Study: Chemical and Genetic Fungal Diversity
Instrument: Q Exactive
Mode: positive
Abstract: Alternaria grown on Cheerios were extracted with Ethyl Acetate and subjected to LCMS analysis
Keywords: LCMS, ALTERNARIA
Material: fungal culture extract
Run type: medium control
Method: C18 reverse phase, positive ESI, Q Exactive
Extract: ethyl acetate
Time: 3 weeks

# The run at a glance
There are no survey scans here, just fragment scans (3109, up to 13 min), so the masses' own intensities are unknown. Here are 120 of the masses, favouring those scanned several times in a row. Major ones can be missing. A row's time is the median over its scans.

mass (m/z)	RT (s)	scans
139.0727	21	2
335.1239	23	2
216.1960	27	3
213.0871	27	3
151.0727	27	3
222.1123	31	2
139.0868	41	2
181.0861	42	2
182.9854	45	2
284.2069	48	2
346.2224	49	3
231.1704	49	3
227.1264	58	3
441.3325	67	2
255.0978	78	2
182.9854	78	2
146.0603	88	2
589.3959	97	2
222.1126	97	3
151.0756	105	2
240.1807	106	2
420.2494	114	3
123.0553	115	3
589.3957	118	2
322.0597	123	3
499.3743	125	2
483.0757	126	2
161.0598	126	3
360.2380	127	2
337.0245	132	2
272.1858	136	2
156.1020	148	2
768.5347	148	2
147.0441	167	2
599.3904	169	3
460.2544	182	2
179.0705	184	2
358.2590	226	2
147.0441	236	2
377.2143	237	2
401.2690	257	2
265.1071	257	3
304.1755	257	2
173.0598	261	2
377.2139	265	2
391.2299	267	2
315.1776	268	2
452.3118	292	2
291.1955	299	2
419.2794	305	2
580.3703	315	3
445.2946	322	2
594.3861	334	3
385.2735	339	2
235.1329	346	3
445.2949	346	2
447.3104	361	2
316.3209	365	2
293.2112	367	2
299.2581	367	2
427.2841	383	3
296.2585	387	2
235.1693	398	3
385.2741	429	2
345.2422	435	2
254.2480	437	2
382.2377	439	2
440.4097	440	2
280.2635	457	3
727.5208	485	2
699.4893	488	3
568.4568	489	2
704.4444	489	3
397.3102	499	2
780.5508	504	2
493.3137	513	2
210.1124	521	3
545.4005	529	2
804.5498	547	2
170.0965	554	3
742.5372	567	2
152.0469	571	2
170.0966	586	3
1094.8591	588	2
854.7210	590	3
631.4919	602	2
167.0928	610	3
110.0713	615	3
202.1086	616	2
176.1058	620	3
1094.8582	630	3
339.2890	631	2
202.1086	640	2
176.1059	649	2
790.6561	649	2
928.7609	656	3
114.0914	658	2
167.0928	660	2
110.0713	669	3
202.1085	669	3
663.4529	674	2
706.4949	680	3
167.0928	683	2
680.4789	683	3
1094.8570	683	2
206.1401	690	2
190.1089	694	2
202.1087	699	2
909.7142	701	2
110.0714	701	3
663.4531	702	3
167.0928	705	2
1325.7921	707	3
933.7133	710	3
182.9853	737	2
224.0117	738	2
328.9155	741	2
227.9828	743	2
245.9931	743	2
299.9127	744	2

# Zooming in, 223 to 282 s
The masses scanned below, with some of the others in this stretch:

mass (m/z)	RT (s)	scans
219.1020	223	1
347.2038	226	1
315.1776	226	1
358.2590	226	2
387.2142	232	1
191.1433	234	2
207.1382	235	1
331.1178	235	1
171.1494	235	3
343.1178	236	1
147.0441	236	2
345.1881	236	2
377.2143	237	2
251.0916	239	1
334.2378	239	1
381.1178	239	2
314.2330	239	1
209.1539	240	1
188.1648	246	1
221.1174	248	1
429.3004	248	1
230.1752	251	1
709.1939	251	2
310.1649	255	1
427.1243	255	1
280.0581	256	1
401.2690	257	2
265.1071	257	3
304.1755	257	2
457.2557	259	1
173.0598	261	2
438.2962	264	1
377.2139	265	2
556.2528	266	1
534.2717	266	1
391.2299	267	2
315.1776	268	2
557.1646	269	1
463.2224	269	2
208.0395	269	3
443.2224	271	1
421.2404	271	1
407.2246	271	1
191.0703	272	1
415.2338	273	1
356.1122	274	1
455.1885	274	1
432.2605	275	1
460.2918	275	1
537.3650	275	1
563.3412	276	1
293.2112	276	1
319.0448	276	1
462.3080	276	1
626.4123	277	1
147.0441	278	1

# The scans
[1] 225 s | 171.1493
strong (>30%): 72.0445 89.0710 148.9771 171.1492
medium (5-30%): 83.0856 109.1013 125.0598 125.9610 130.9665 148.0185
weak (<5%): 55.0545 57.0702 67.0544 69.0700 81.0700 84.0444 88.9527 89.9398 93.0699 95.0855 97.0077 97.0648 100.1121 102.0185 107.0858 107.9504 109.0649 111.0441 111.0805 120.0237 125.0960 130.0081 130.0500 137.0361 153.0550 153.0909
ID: The ion is C9H19N2O+. Confidence 0.96.
Candidates for C9H18N2O [M+H]+, with the chance of each: 3-Cyclohexyl-1,1-dimethylurea, CN(C)C(=O)NC1CCCCC1: 18%; other: 82%
Peak assignments: 55.0545: C4H7+; 57.0702: C4H9+; 67.0544: C5H7+; 69.0700: C5H9+; 72.0445: C3H6NO+ (loss of C6H13N); 81.0700: C6H9+ (loss of C3H10N2O); 83.0856: C6H11+ (loss of C3H8N2O); 84.0444: C4H6NO+ (loss of C5H13N); 89.0710: C3H9N2O+ (loss of C6H10); 100.1121: C6H14N+ (loss of C3H5NO); 107.0858: C8H11+; 109.1013: C8H13+ (loss of CH6N2O); 111.0805: C7H11O+ (loss of C2H8N2); 125.0960: C8H13O+ (loss of CH6N2); 171.1492: C9H19N2O+ (precursor)

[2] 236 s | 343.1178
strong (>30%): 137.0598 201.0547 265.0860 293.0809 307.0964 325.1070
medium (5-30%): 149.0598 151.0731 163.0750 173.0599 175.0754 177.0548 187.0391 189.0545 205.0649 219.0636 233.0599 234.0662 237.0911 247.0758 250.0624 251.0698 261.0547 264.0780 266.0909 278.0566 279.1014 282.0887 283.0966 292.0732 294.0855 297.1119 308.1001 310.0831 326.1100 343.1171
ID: The ion is C19H19O6+. Confidence 1.00.
Peak assignments: 137.0598: C8H9O2+; 149.0598: C9H9O2+; 163.0750: C10H11O2+; 173.0599: C11H9O2+; 175.0754: C11H11O2+; 177.0548: C10H9O3+; 187.0391: C11H7O3+; 189.0545: C11H9O3+; 201.0547: C12H9O3+; 205.0649: C15H9O+; 233.0599: C16H9O2+; 237.0911: C16H13O2+; 247.0758: C17H11O2+; 250.0624: C16H10O3+•; 251.0698: C16H11O3+ (loss of C3H8O3); 261.0547: C17H9O3+; 265.0860: C17H13O3+ (loss of C2H6O3); 278.0566: C17H10O4+•; 279.1014: C18H15O3+ (loss of CH2O2 + H2O); 283.0966: C17H15O4+ (loss of C2H4O2); 292.0732: C18H12O4+•; 293.0809: C18H13O4+; 297.1119: C18H17O4+ (loss of CH2O2); 307.0964: C19H15O4+ (loss of 2 H2O); 310.0831: C18H14O5+•; 325.1070: C19H17O5+ (loss of H2O); 343.1171: C19H19O6+ (precursor)

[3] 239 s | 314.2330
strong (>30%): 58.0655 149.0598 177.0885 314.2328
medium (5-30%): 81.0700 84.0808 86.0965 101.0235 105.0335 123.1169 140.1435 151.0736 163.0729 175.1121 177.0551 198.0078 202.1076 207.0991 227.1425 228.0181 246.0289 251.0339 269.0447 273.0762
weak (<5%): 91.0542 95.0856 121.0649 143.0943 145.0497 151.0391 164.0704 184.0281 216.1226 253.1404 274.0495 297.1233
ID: The ion is C17H32NO4+. Confidence 0.98.
Peak assignments: 58.0655: C3H8N+; 81.0700: C6H9+; 84.0808: C5H10N+; 86.0965: C5H12N+; 95.0856: C7H11+; 101.0235: C4H5O3+; 105.0335: C7H5O+; 123.1169: C9H15+; 140.1435: C9H18N+; 149.0598: C9H9O2+; 164.0704: C9H10NO2+; 202.1076: C9H16NO4+; 314.2328: C17H32NO4+ (precursor)

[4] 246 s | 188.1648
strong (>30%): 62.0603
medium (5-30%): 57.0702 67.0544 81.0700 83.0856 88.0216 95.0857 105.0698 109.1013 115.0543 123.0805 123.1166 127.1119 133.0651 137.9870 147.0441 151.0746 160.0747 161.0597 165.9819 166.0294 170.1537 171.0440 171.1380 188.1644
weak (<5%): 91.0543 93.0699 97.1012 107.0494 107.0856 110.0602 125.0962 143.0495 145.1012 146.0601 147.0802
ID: C10H22NO2+; most likely C10H21NO2 as [M+H]+. No structure assigned. Confidence 0.91.
Candidates for C10H21NO2 [M+H]+, with the chance of each: NAE 8:0, CCCCCCCC(=O)NCCO: 49%; other: 51%
Peak assignments: 57.0702: C4H9+; 62.0603: C2H8NO+; 67.0544: C5H7+; 81.0700: C6H9+; 83.0856: C6H11+; 91.0543: C7H7+; 95.0857: C7H11+; 109.1013: C8H13+; 123.1166: C9H15+; 125.0962: C8H13O+; 127.1119: C8H15O+ (loss of C2H7NO); 170.1537: C10H20NO+ (loss of H2O); 171.1380: C10H19O2+ (loss of NH3); 188.1644: C10H22NO2+ (precursor)

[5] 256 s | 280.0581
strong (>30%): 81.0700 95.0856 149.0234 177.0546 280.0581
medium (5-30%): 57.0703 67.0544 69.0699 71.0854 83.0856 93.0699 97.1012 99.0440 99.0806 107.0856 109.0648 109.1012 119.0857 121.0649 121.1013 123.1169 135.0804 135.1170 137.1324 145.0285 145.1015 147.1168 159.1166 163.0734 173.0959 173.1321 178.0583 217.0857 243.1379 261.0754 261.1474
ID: C14H11NNaO4+; most likely C14H11NO4 as [M+Na]+. No structure assigned. Another ion of the same compound would help confirm this. Confidence 0.91.
Peak assignments: 67.0544: C5H7+; 99.0440: C5H7O2+; 121.0649: C8H9O+; 145.0285: C9H5O2+; 149.0234: C8H5O3+; 177.0546: C10H9O3+; 280.0581: C14H11NNaO4+ (precursor)

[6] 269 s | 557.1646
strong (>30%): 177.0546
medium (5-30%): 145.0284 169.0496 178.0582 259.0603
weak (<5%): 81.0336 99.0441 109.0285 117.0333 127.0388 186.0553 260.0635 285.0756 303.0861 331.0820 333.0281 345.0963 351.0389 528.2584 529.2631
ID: The ion is C28H29O12+. Confidence 0.91.
Peak assignments: 109.0285: C6H5O2+; 145.0284: C9H5O2+; 169.0496: C8H9O4+; 177.0546: C10H9O3+; 259.0603: C14H11O5+

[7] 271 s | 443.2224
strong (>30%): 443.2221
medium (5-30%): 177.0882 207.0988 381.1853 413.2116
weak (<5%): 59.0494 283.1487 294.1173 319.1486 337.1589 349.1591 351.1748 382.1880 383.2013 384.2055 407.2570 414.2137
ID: Tentatively COCOCN(COC)c1nc(N(COC)COC)nc(N(COC)COC)n1 or a related isomer (C16H32N6O7, [M+Na]+). Confidence 0.51.
Candidates for C16H32N6O7 [M+Na]+, with the chance of each: COCOCN(COC)c1nc(N(COC)COC)nc(N(COC)COC)n1: 27%; COCN(COC)c1nc(N(COC)COC)nc(N(COC)COCCO)n1 (in silico): 12%; other: 61%
Peak assignments: 59.0494: C3H7O+; 283.1487: C9H20N6NaO3+; 294.1173: C10H17N5NaO4+; 337.1589: C12H22N6NaO4+; 351.1748: C13H24N6NaO4+ (loss of C3H8O3); 381.1853: C14H26N6NaO5+ (loss of C2H6O2); 383.2013: C14H28N6NaO5+ (loss of C2H4O2); 413.2116: C15H30N6NaO6+ (loss of CH2O); 443.2221: C16H32N6NaO7+ (precursor)

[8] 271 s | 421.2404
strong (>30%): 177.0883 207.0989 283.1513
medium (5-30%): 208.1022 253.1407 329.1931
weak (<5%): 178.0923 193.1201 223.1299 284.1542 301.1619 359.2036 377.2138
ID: Elutes with scan 7, and together they fit one molecule, C16H32N6O7, as [M+Na]+ there and [M+H]+ here. [M+H]+ of C16H32N6O7, probably COCOCN(COC)c1nc(N(COC)COC)nc(N(COC)COC)n1. Confidence 0.76.
Candidates for C16H32N6O7 [M+H]+, with the chance of each: COCOCN(COC)c1nc(N(COC)COC)nc(N(COC)COC)n1: 76%; other: 24%
Peak assignments: 177.0883: C7H9N6+; 207.0989: C8H11N6O+; 301.1619: C11H21N6O4+; 329.1931: C13H25N6O4+ (loss of C3H8O3)

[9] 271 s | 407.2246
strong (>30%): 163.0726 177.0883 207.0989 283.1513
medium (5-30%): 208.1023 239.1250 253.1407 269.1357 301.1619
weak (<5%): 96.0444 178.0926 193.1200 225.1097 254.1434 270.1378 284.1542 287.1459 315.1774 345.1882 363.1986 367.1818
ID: C15H31N6O7+; most likely C15H30N6O7 as [M+H]+. No structure assigned. Confidence 0.75.
Candidates for C15H30N6O7 [M+H]+, with the chance of each: COCOCN(COC)c1nc(N(CO)COC)nc(N(COC)COC)n1: 49%; other: 51%
Peak assignments: 163.0726: C6H7N6+; 177.0883: C7H9N6+; 207.0989: C8H11N6O+; 301.1619: C11H21N6O4+; 315.1774: C12H23N6O4+ (loss of C3H8O3)

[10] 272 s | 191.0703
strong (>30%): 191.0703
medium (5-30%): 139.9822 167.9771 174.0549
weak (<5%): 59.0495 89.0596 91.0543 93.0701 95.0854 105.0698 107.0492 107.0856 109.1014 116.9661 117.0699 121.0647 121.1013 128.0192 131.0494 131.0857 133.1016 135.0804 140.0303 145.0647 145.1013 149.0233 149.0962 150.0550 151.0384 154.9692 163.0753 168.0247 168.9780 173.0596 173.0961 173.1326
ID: Ion formula probably C11H11O3+. A better scan would help confirm this.

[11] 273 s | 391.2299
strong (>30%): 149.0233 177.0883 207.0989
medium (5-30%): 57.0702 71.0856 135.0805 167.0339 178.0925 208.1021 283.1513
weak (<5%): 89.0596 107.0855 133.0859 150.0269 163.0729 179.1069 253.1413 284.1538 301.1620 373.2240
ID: [M+H]+ of C15H30N6O6, probably Hexa(methoxymethyl)melamine, COCN(COC)c1nc(N(COC)COC)nc(N(COC)COC)n1. Confidence 0.77.
Candidates for C15H30N6O6 [M+H]+, with the chance of each: Hexa(methoxymethyl)melamine, COCN(COC)c1nc(N(COC)COC)nc(N(COC)COC)n1: 77%; other: 23%
Peak assignments: 57.0702: C4H9+; 71.0856: C5H11+; 89.0596: C4H9O2+; 135.0805: C9H11O+; 149.0233: C8H5O3+; 167.0339: C8H7O4+; 177.0883: C7H9N6+; 207.0989: C8H11N6O+

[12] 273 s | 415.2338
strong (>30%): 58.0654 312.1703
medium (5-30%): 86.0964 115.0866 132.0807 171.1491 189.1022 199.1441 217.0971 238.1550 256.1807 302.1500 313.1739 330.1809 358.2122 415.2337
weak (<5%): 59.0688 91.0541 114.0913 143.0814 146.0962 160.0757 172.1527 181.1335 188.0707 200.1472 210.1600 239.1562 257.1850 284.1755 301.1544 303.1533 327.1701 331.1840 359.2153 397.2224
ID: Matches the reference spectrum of Tentoxin. Formula C22H30N4O4, ion [M+H]+, structure C(C(C)C)C1NC(=O)C(C)N(C)C(=O)CNC(=O)C(=Cc2ccccc2)N(C)C1=O. No standard was run, so an isomer is possible.
Peak assignments: 58.0654: C3H8N+; 86.0964: C5H12N+; 91.0541: C7H7+; 114.0913: C6H12NO+; 115.0866: C5H11N2O+; 132.0807: C9H10N+; 143.0814: C6H11N2O2+; 146.0962: C10H12N+; 160.0757: C10H10NO+; 171.1491: C9H19N2O+; 181.1335: C10H17N2O+; 188.0707: C11H10NO2+; 189.1022: C11H13N2O+; 199.1441: C10H19N2O2+; 210.1600: C11H20N3O+; 217.0971: C12H13N2O2+; 238.1550: C12H20N3O2+; 256.1807: C16H22N3+; 284.1755: C17H22N3O+; 301.1544: C17H21N2O3+; 302.1500: C16H20N3O3+; 312.1703: C18H22N3O2+; 327.1701: C19H23N2O3+ (loss of C3H8N2O); 330.1809: C18H24N3O3+ (loss of C4H7NO); 358.2122: C20H28N3O3+ (loss of C2H3NO); 415.2337: C22H31N4O4+ (precursor)

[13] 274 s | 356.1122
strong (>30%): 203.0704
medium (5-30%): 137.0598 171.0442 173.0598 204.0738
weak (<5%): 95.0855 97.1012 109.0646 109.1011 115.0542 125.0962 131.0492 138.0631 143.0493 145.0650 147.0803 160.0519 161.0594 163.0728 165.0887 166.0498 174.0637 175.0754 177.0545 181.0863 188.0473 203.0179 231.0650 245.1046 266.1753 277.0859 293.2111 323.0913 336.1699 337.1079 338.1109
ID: [M+H]+ of C19H17NO6; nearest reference COc1cc(C=CC=CC(=O)Nc2ccc(O)cc2C(=O)O)ccc1O, or a close isomer.
Peak assignments: 115.0542: C9H7+; 143.0493: C10H7O+; 147.0803: C10H11O+; 161.0594: C10H9O2+; 171.0442: C11H7O2+; 175.0754: C11H11O2+; 203.0704: C12H11O3+

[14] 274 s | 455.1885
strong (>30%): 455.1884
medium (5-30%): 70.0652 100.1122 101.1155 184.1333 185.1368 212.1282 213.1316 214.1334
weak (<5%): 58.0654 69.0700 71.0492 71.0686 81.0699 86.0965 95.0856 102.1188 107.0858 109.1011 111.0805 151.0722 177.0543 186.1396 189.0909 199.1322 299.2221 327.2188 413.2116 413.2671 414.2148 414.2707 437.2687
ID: Fragments with one fitting formula: 100.1122 C6H14N+, 70.0652 C4H8N+.

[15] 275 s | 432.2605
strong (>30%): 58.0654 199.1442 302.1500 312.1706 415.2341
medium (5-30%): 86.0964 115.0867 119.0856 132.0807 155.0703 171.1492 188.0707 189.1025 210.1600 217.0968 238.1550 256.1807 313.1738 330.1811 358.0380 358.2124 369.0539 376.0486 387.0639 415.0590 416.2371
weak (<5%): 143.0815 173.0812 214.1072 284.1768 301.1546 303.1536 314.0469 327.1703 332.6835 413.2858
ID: Appears at about the same time as scan 12, and the two masses fit one molecule, C22H30N4O4, as [M+H]+ there and [M+NH4]+ here. Tentatively Tentoxin, CC(C)CC1NC(=O)C(C)N(C)C(=O)CNC(=O)C(=Cc2ccccc2)N(C)C1=O or a related isomer (C22H30N4O4, [M+NH4]+). Confidence 0.66.
Peak assignments: 58.0654: C3H8N+; 86.0964: C5H12N+; 115.0867: C5H11N2O+; 119.0856: C9H11+; 132.0807: C9H10N+; 143.0815: C6H11N2O2+; 155.0703: C8H11O3+; 171.1492: C9H19N2O+; 188.0707: C11H10NO2+; 189.1025: C11H13N2O+; 199.1442: C10H19N2O2+; 210.1600: C11H20N3O+; 217.0968: C12H13N2O2+; 238.1550: C12H20N3O2+; 256.1807: C16H22N3+; 302.1500: C16H20N3O3+; 312.1706: C18H22N3O2+; 330.1811: C18H24N3O3+; 358.2124: C20H28N3O3+ (loss of C2H6N2O); 415.2341: C22H31N4O4+ (loss of NH3)

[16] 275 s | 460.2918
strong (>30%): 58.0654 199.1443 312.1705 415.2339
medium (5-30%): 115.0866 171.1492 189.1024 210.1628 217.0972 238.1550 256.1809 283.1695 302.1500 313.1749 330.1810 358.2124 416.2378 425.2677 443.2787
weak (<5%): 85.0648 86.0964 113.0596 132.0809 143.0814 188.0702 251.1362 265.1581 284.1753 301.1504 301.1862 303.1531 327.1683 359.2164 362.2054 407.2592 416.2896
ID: Neutral losses: C2H7N to 415.2339. Fragments with one fitting formula: 171.1492 C9H19N2O+, 115.0866 C5H11N2O+, 58.0654 C3H8N+. Tentative formulas, best first: C24H38N5O4+, score 0.29.

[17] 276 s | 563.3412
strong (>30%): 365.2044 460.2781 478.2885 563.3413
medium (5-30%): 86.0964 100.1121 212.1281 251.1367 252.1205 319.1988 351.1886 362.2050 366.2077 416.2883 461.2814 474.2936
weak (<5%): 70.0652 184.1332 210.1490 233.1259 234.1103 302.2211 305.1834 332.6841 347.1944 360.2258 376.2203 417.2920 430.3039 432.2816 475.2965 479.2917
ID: C27H48N4NaO7+; most likely C27H48N4O7 as [M+Na]+. No structure assigned. Confidence 0.81.
Peak assignments: 86.0964: C5H12N+; 100.1121: C6H14N+; 184.1332: C10H18NO2+; 212.1281: C11H18NO3+; 234.1103: C11H17NNaO3+; 251.1367: C11H20N2NaO3+; 252.1205: C11H19NNaO4+; 362.2050: C17H29N3NaO4+; 376.2203: C18H31N3NaO4+; 416.2883: C22H39N3NaO3+; 460.2781: C23H39N3NaO5+; 474.2936: C24H41N3NaO5+ (loss of C3H7NO2); 478.2885: C23H41N3NaO6+ (loss of C4H7NO); 563.3413: C27H48N4NaO7+ (precursor)

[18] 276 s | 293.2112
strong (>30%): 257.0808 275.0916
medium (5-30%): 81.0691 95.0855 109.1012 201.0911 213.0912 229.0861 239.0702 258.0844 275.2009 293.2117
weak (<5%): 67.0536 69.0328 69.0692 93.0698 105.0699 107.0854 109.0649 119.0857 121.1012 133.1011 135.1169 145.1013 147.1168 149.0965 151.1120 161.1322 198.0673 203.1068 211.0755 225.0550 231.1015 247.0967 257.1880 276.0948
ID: The ion is C18H29O3+. Much of the strong signal is not assigned to this ion.

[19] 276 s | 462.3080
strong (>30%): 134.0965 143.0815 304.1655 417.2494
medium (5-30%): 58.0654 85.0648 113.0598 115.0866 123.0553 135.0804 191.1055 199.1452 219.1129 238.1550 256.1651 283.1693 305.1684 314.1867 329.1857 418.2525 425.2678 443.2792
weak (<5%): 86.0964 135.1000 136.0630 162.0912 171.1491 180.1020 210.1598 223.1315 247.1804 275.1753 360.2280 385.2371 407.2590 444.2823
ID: Neutral losses: C2H7N to 417.2494. Fragments with one fitting formula: 143.0815 C6H11N2O2+, 135.0804 C9H11O+, 134.0965 C9H12N+, 123.0553 C6H7N2O+, 115.0866 C5H11N2O+, 113.0598 C6H9O2+, 85.0648 C5H9O+, 58.0654 C3H8N+. Tentative formulas, best first: C24H40N5O4+, score 0.15.

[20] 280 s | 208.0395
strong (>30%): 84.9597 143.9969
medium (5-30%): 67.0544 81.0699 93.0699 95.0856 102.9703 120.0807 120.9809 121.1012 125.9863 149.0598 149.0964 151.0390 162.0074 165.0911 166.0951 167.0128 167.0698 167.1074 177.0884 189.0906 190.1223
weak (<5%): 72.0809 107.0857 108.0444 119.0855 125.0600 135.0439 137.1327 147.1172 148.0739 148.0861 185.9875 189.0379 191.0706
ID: No confident match or formula.

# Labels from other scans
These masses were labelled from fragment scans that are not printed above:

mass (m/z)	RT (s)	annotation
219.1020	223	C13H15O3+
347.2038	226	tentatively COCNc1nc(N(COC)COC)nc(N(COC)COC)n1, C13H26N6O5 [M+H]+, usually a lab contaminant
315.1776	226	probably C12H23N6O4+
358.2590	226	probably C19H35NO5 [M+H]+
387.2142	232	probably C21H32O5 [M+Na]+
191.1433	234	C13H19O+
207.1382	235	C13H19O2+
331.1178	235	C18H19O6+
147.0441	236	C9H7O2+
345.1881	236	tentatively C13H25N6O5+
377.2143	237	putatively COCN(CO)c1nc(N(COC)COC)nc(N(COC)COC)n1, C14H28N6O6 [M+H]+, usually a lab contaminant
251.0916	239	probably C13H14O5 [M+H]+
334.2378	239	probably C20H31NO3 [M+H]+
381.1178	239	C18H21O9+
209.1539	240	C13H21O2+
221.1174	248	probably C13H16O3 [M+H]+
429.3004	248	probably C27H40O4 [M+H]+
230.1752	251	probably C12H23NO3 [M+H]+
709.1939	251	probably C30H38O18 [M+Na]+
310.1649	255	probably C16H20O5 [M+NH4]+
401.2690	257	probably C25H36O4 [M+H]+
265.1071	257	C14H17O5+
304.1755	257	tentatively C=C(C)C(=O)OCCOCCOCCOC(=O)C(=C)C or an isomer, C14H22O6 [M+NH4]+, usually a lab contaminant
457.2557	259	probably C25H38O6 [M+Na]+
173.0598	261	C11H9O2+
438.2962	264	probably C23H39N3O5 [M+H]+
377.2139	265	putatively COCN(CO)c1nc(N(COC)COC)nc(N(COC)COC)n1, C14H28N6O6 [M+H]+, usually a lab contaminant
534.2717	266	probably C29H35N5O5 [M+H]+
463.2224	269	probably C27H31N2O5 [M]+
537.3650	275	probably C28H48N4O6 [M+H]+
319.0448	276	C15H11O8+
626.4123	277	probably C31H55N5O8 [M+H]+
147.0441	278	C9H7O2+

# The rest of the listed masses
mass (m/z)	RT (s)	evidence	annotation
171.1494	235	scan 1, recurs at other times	C9H19N2O+ (perhaps background, or a peak's tail)
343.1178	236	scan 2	C19H19O6+
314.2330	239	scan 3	C17H32NO4+
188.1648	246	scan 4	probably C10H21NO2 [M+H]+
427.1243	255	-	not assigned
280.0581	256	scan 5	probably C14H11NO4 [M+Na]+
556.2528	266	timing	probably [M+Na]+ of the molecule that gives 534.2717 (C29H35N5O5)
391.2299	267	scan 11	likely Hexa(methoxymethyl)melamine, C15H30N6O6 [M+H]+, usually a lab contaminant
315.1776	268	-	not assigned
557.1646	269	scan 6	C28H29O12+
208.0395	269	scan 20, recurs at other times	not assigned (perhaps background, or a peak's tail)
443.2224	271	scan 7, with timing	probably [M+Na]+ of the molecule that gives 421.2404 (likely COCOCN(COC)c1nc(N(COC)COC)nc(N(COC)COC)n1), usually a lab contaminant
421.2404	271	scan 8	likely COCOCN(COC)c1nc(N(COC)COC)nc(N(COC)COC)n1, C16H32N6O7 [M+H]+, usually a lab contaminant
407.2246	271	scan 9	probably C15H30N6O7 [M+H]+
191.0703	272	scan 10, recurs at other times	tentatively C11H11O3+ (perhaps background, or a peak's tail)
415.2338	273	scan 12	putatively Tentoxin or an isomer, C22H30N4O4 [M+H]+
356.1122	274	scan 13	tentatively COc1cc(C=CC=CC(=O)Nc2ccc(O)cc2C(=O)O)ccc1O or an isomer, C19H17NO6 [M+H]+
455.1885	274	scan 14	not assigned
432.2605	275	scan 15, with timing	probably [M+NH4]+ of the molecule that gives 415.2338 (putatively Tentoxin or an isomer)
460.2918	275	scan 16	not assigned
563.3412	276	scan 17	probably C27H48N4O7 [M+Na]+
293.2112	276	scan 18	probably C18H29O3+ (the spectrum may be mixed)
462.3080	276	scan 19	not assigned

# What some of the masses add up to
- At 266 s, 2 masses probably come from one molecule, C29H35N5O5: 534.2717 [M+H]+ and 556.2528 [M+Na]+.
- At 271 s, 2 masses probably come from one molecule, likely COCOCN(COC)c1nc(N(COC)COC)nc(N(COC)COC)n1 (C16H32N6O7), usually a lab contaminant: 421.2404 [M+H]+ and 443.2224 [M+Na]+.
- At 273 s, 2 masses probably come from one molecule, putatively Tentoxin or an isomer (C22H30N4O4): 415.2338 [M+H]+ and 432.2605 [M+NH4]+.